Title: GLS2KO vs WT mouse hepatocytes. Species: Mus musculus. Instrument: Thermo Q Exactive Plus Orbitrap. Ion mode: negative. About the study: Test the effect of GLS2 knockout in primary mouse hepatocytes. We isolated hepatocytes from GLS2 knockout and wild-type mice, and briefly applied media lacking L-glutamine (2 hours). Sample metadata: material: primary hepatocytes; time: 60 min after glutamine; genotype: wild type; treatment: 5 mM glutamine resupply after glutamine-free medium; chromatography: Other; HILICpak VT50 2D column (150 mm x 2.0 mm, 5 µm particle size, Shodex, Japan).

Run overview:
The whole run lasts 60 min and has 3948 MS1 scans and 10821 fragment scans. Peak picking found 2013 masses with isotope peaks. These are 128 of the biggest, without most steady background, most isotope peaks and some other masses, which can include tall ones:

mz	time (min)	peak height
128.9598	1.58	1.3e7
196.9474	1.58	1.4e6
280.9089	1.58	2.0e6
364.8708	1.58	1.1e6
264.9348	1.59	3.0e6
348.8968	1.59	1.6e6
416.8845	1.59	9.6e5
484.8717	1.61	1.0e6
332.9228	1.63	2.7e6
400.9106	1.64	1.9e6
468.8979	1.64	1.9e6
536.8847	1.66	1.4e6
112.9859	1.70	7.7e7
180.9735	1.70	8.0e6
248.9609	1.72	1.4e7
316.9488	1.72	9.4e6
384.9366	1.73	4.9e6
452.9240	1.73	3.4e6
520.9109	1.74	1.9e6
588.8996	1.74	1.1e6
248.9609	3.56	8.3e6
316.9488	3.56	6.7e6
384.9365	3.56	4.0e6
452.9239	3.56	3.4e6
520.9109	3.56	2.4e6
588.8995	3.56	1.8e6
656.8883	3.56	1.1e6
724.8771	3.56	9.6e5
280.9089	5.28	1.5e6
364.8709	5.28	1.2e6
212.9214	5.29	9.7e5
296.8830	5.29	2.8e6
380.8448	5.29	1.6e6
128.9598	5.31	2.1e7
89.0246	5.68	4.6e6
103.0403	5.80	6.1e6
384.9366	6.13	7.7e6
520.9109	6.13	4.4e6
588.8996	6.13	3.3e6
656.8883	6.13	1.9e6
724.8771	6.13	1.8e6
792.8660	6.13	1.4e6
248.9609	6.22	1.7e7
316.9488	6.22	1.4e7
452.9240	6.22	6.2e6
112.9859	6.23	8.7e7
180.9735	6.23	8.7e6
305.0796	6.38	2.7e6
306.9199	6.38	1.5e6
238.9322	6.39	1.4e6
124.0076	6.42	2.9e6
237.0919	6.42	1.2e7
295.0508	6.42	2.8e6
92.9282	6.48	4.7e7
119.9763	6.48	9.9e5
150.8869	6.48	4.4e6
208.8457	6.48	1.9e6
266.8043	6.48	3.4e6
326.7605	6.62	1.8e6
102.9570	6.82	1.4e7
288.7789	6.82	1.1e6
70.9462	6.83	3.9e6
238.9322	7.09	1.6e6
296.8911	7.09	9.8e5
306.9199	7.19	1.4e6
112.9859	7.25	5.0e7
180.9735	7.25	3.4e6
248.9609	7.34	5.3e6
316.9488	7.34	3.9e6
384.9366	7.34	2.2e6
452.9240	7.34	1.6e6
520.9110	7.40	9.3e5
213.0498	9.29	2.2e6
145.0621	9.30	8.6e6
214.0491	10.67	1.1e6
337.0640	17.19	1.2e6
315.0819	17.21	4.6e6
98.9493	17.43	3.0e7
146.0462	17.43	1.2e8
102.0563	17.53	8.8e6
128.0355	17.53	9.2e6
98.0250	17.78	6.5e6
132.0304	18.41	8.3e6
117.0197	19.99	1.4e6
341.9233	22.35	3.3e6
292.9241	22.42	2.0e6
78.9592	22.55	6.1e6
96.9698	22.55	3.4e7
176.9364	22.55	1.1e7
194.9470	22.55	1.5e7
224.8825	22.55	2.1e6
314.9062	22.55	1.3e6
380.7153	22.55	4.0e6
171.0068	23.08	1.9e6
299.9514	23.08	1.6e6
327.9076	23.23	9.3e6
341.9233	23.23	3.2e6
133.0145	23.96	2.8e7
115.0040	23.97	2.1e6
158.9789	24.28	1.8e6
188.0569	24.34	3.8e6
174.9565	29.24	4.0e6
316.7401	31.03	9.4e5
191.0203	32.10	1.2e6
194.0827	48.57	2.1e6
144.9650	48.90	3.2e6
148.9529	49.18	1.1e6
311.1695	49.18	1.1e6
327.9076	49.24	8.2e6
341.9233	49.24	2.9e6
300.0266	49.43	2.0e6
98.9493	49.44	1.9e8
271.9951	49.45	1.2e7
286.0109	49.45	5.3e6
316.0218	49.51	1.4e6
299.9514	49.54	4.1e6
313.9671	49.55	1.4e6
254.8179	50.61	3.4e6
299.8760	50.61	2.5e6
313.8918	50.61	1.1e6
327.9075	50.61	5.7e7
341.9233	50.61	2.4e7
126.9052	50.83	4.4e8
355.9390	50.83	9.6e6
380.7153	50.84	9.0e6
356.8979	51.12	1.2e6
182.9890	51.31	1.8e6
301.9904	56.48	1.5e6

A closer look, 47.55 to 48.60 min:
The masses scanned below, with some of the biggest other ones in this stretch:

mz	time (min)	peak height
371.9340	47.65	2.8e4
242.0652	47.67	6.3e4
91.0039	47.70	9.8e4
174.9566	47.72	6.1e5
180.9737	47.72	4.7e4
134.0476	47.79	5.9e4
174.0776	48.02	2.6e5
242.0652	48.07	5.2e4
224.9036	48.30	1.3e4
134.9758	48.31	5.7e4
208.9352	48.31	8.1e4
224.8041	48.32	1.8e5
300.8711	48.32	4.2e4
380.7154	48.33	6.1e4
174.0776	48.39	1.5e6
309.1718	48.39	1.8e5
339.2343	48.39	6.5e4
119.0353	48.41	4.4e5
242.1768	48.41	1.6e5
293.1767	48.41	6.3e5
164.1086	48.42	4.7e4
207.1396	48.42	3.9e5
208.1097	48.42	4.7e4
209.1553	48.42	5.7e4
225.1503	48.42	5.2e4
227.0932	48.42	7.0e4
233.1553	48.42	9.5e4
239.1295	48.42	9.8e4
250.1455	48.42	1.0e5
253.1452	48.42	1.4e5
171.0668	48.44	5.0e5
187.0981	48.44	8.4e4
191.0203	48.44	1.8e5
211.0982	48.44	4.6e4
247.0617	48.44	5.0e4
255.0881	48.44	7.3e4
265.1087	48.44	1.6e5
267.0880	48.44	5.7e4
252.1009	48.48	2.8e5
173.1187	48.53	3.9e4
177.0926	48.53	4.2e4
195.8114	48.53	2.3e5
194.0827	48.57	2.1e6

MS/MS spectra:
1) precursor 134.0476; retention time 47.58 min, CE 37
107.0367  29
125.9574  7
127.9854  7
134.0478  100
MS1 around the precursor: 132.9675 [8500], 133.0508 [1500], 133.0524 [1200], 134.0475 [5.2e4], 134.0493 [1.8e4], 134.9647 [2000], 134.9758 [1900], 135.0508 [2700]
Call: C5H4N5-; most likely C5H5N5 as [M-H]-. No structure assigned. (p = 0.94).
Fragment ions:
- 107.0367: C4H3N4- (loss of HCN)
- 134.0478: C5H4N5- precursor
Possible structures for C5H5N5 [M-H]- (probability):
- Adenine, Nc1nc[nH]c2ncnc1-2 (48%)
- 1H-Pyrazolo[3,4-d]pyrimidin-4-amine, Nc1ncnc2[nH]ncc12 (4%)
- other (48%)

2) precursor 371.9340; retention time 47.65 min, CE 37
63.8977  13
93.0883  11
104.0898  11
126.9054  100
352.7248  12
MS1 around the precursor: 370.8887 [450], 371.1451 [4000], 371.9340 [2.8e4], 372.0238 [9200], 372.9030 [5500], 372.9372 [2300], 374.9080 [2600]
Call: Reads as inorganic or metal-containing ion. (p = 0.65)

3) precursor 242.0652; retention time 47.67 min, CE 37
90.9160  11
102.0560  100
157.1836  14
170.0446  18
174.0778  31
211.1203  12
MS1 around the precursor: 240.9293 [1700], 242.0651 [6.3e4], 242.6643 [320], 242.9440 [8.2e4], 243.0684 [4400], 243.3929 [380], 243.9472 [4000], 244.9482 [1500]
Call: C8H13NNaO6-; most likely C7H13NO4 as [M-H+HCOONa]-. No structure assigned. (p = 0.92). Likely class: Carboxylic acids and derivatives. This ion alone may not settle the call.
Fragment ions:
- 102.0560: C4H8NO2- (loss of C4H5NaO4)
- 170.0446: C5H9NNaO4- (loss of C3H4O2)
- 174.0778: C7H12NO4- (loss of CHNaO2)

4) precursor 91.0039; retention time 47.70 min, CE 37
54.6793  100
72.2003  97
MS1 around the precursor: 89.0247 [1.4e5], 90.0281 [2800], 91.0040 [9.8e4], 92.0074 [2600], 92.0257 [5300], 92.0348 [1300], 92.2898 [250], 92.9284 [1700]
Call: Ion formula probably C2H3O4-. This ion alone may not settle the call. Some main peaks are unassigned, so the spectrum may be mixed.

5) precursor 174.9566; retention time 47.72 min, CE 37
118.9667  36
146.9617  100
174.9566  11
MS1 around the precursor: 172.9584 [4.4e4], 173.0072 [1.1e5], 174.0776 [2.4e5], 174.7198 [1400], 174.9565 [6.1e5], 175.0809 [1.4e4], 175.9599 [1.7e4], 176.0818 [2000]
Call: Reads as inorganic or metal-containing ion. (p = 0.80)

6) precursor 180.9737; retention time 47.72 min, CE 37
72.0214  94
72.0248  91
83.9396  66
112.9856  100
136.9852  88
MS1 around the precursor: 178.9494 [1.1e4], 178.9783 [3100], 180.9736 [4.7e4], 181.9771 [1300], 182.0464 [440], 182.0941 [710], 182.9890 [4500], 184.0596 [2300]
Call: Ion formula probably C3HF3NaO4-. This ion alone may not settle the call. Some main peaks are unassigned, so the spectrum may be mixed.

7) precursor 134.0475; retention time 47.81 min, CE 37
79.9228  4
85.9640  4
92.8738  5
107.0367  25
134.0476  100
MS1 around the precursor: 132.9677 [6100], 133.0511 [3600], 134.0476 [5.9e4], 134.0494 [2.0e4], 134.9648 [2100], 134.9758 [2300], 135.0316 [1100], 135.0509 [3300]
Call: C5H4N5-; most likely C5H5N5 as [M-H]-. No structure assigned. (p = 0.96).
Fragment ions:
- 107.0367: C4H3N4- (loss of HCN)
- 134.0476: C5H4N5- precursor
Possible structures for C5H5N5 [M-H]- (probability):
- Adenine, Nc1nc[nH]c2ncnc1-2 (48%)
- 1H-Pyrazolo[3,4-d]pyrimidin-4-amine, Nc1ncnc2[nH]ncc12 (4%)
- other (48%)

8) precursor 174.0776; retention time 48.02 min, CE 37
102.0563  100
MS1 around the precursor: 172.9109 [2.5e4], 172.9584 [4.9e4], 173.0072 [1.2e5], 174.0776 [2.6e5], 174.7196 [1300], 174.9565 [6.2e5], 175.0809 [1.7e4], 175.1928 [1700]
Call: C7H12NO4-; most likely C7H13NO4 as [M-H]-. No structure assigned. (p = 0.98). Likely class: Carboxylic acids and derivatives.
Fragment ions:
- 102.0563: C4H8NO2- (loss of C3H4O2)

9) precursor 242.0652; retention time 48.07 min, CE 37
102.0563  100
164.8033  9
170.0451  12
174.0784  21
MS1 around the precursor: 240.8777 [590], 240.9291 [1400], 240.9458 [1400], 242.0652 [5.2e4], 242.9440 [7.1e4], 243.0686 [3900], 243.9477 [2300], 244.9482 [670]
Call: C8H13NNaO6-; most likely C7H13NO4 as [M-H+HCOONa]-. No structure assigned. (p = 0.92). Likely class: Carboxylic acids and derivatives. This ion alone may not settle the call.
Fragment ions:
- 102.0563: C4H8NO2- (loss of C4H5NaO4)
- 174.0784: C7H12NO4- (loss of CHNaO2)

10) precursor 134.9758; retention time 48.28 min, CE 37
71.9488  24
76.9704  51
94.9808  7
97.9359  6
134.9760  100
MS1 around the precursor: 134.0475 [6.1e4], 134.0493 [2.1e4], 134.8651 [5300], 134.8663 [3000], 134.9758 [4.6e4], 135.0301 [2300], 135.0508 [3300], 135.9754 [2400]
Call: The ion is C3H3O4S-. (p = 0.93).
Fragment ions:
- 76.9704: CHO2S- (loss of C2H2O2)
- 134.9760: C3H3O4S- precursor

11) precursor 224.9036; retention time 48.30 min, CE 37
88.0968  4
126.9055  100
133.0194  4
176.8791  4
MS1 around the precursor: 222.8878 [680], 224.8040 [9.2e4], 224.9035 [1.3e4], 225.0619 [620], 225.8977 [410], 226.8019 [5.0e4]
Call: Reads as inorganic or metal-containing ion. (p = 0.65) The spectrum may be mixed.

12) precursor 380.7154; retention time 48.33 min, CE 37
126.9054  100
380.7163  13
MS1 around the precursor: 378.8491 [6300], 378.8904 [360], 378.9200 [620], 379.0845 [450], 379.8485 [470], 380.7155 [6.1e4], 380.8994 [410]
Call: Reads as inorganic or metal-containing ion. (p = 0.65)

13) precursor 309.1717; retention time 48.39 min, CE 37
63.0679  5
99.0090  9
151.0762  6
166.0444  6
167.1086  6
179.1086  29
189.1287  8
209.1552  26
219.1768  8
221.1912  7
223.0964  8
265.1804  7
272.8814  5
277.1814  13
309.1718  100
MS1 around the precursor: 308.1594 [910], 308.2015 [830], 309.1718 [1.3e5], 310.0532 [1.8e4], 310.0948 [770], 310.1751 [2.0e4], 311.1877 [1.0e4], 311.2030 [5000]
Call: Ion formula probably C17H25O5-. (p = 0.80).
Fragment ions:
- 99.0090: C4H3O3-
- 151.0762: C9H11O2- (loss of C8H14O3)
- 167.1086: C10H15O2- (loss of C7H10O3)
- 179.1086: C11H15O2- (loss of C6H10O3)
- 189.1287: C13H17O- (loss of C4H8O4)
- 209.1552: C13H21O2- (loss of C4H4O3)
- 219.1768: C15H23O- (loss of C2H2O4)
- 221.1912: C15H25O- (loss of C2O4)
- 265.1804: C16H25O3- (loss of CO2)
- 309.1718: C17H25O5- precursor

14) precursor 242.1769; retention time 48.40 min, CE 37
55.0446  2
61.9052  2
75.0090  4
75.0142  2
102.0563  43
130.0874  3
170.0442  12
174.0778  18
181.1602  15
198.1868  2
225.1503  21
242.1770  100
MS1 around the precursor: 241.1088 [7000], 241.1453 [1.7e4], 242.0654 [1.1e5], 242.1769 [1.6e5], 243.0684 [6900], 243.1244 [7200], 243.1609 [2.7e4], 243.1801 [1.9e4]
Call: C13H24NO3-; most likely C13H25NO3 as [M-H]-. No structure assigned. (p = 0.96).
Fragment ions:
- 75.0090: C2H3O3- (loss of C11H21N)
- 102.0563: C4H8NO2- (loss of C9H16O)
- 130.0874: C6H12NO2- (loss of C7H12O)
- 181.1602: C12H21O- (loss of CH3NO2)
- 198.1868: C12H24NO- (loss of CO2)
- 225.1503: C13H21O3- (loss of NH3)
- 242.1770: C13H24NO3- precursor
Possible structures for C13H25NO3 [M-H]- (probability):
- 2-amino-4-oxotridecanoic acid, CCCCCCCCCC(=O)CC(N)C(=O)O (9%)
- C9:0 GABA, CCCCCCCCC(=O)NCCCC(=O)O (in silico) (5%)
- other (86%)

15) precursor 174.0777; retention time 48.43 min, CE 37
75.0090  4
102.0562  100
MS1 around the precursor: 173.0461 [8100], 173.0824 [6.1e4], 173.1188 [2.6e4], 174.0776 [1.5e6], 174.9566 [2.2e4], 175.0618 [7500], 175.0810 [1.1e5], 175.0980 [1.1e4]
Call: C7H12NO4-; most likely C7H13NO4 as [M-H]-. No structure assigned. (p = 0.98).
Fragment ions:
- 75.0090: C2H3O3- (loss of C5H9NO)
- 102.0562: C4H8NO2- (loss of C3H4O2)

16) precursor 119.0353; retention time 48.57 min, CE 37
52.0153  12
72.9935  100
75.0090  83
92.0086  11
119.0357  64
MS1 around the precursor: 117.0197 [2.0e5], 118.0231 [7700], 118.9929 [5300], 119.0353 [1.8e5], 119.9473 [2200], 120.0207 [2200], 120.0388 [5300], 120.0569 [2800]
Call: The ion is C4H7O4-. (p = 1.00).
Fragment ions:
- 72.9935: C2HO3- (loss of C2H6O)
- 75.0090: C2H3O3- (loss of C2H4O)
- 119.0357: C4H7O4- precursor

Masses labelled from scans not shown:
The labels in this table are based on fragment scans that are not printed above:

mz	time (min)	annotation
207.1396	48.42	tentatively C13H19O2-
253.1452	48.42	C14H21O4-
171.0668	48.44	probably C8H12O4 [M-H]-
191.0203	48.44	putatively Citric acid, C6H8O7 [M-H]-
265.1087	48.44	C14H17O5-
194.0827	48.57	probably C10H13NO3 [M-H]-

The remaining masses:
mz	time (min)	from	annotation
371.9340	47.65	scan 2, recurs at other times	probably an inorganic or metal-containing ion (perhaps background, or a peak's tail)
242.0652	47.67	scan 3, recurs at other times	probably C7H13NO4 [M-H+HCOONa]- (perhaps background, or a peak's tail)
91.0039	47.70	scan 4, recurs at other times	tentatively C2H3O4- (the spectrum may be mixed) (perhaps background, or a peak's tail)
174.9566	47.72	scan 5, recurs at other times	probably an inorganic or metal-containing ion (perhaps background, or a peak's tail)
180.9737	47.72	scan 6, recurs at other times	tentatively C3HF3NaO4- (the spectrum may be mixed) (perhaps background, or a peak's tail)
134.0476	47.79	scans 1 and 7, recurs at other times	probably C5H5N5 [M-H]- (perhaps background, or a peak's tail)
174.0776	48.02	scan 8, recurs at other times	probably C7H13NO4 [M-H]- (perhaps background, or a peak's tail)
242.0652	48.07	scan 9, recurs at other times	probably C7H13NO4 [M-H+HCOONa]- (perhaps background, or a peak's tail)
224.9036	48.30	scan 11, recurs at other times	probably an inorganic or metal-containing ion (perhaps background, or a peak's tail)
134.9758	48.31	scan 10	C3H3O4S-
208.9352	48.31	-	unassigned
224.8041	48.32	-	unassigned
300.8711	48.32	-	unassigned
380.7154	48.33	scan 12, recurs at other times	probably an inorganic or metal-containing ion (perhaps background, or a peak's tail)
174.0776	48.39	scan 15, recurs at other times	probably C7H13NO4 [M-H]- (perhaps background, or a peak's tail)
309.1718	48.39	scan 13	tentatively C17H25O5-
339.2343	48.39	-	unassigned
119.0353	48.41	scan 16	C4H7O4-
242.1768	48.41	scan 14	probably C13H25NO3 [M-H]-
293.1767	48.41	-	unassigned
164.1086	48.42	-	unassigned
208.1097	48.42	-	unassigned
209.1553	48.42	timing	probably an in-source fragment of the molecule that gives 309.1718 (tentatively C17H25O5-)
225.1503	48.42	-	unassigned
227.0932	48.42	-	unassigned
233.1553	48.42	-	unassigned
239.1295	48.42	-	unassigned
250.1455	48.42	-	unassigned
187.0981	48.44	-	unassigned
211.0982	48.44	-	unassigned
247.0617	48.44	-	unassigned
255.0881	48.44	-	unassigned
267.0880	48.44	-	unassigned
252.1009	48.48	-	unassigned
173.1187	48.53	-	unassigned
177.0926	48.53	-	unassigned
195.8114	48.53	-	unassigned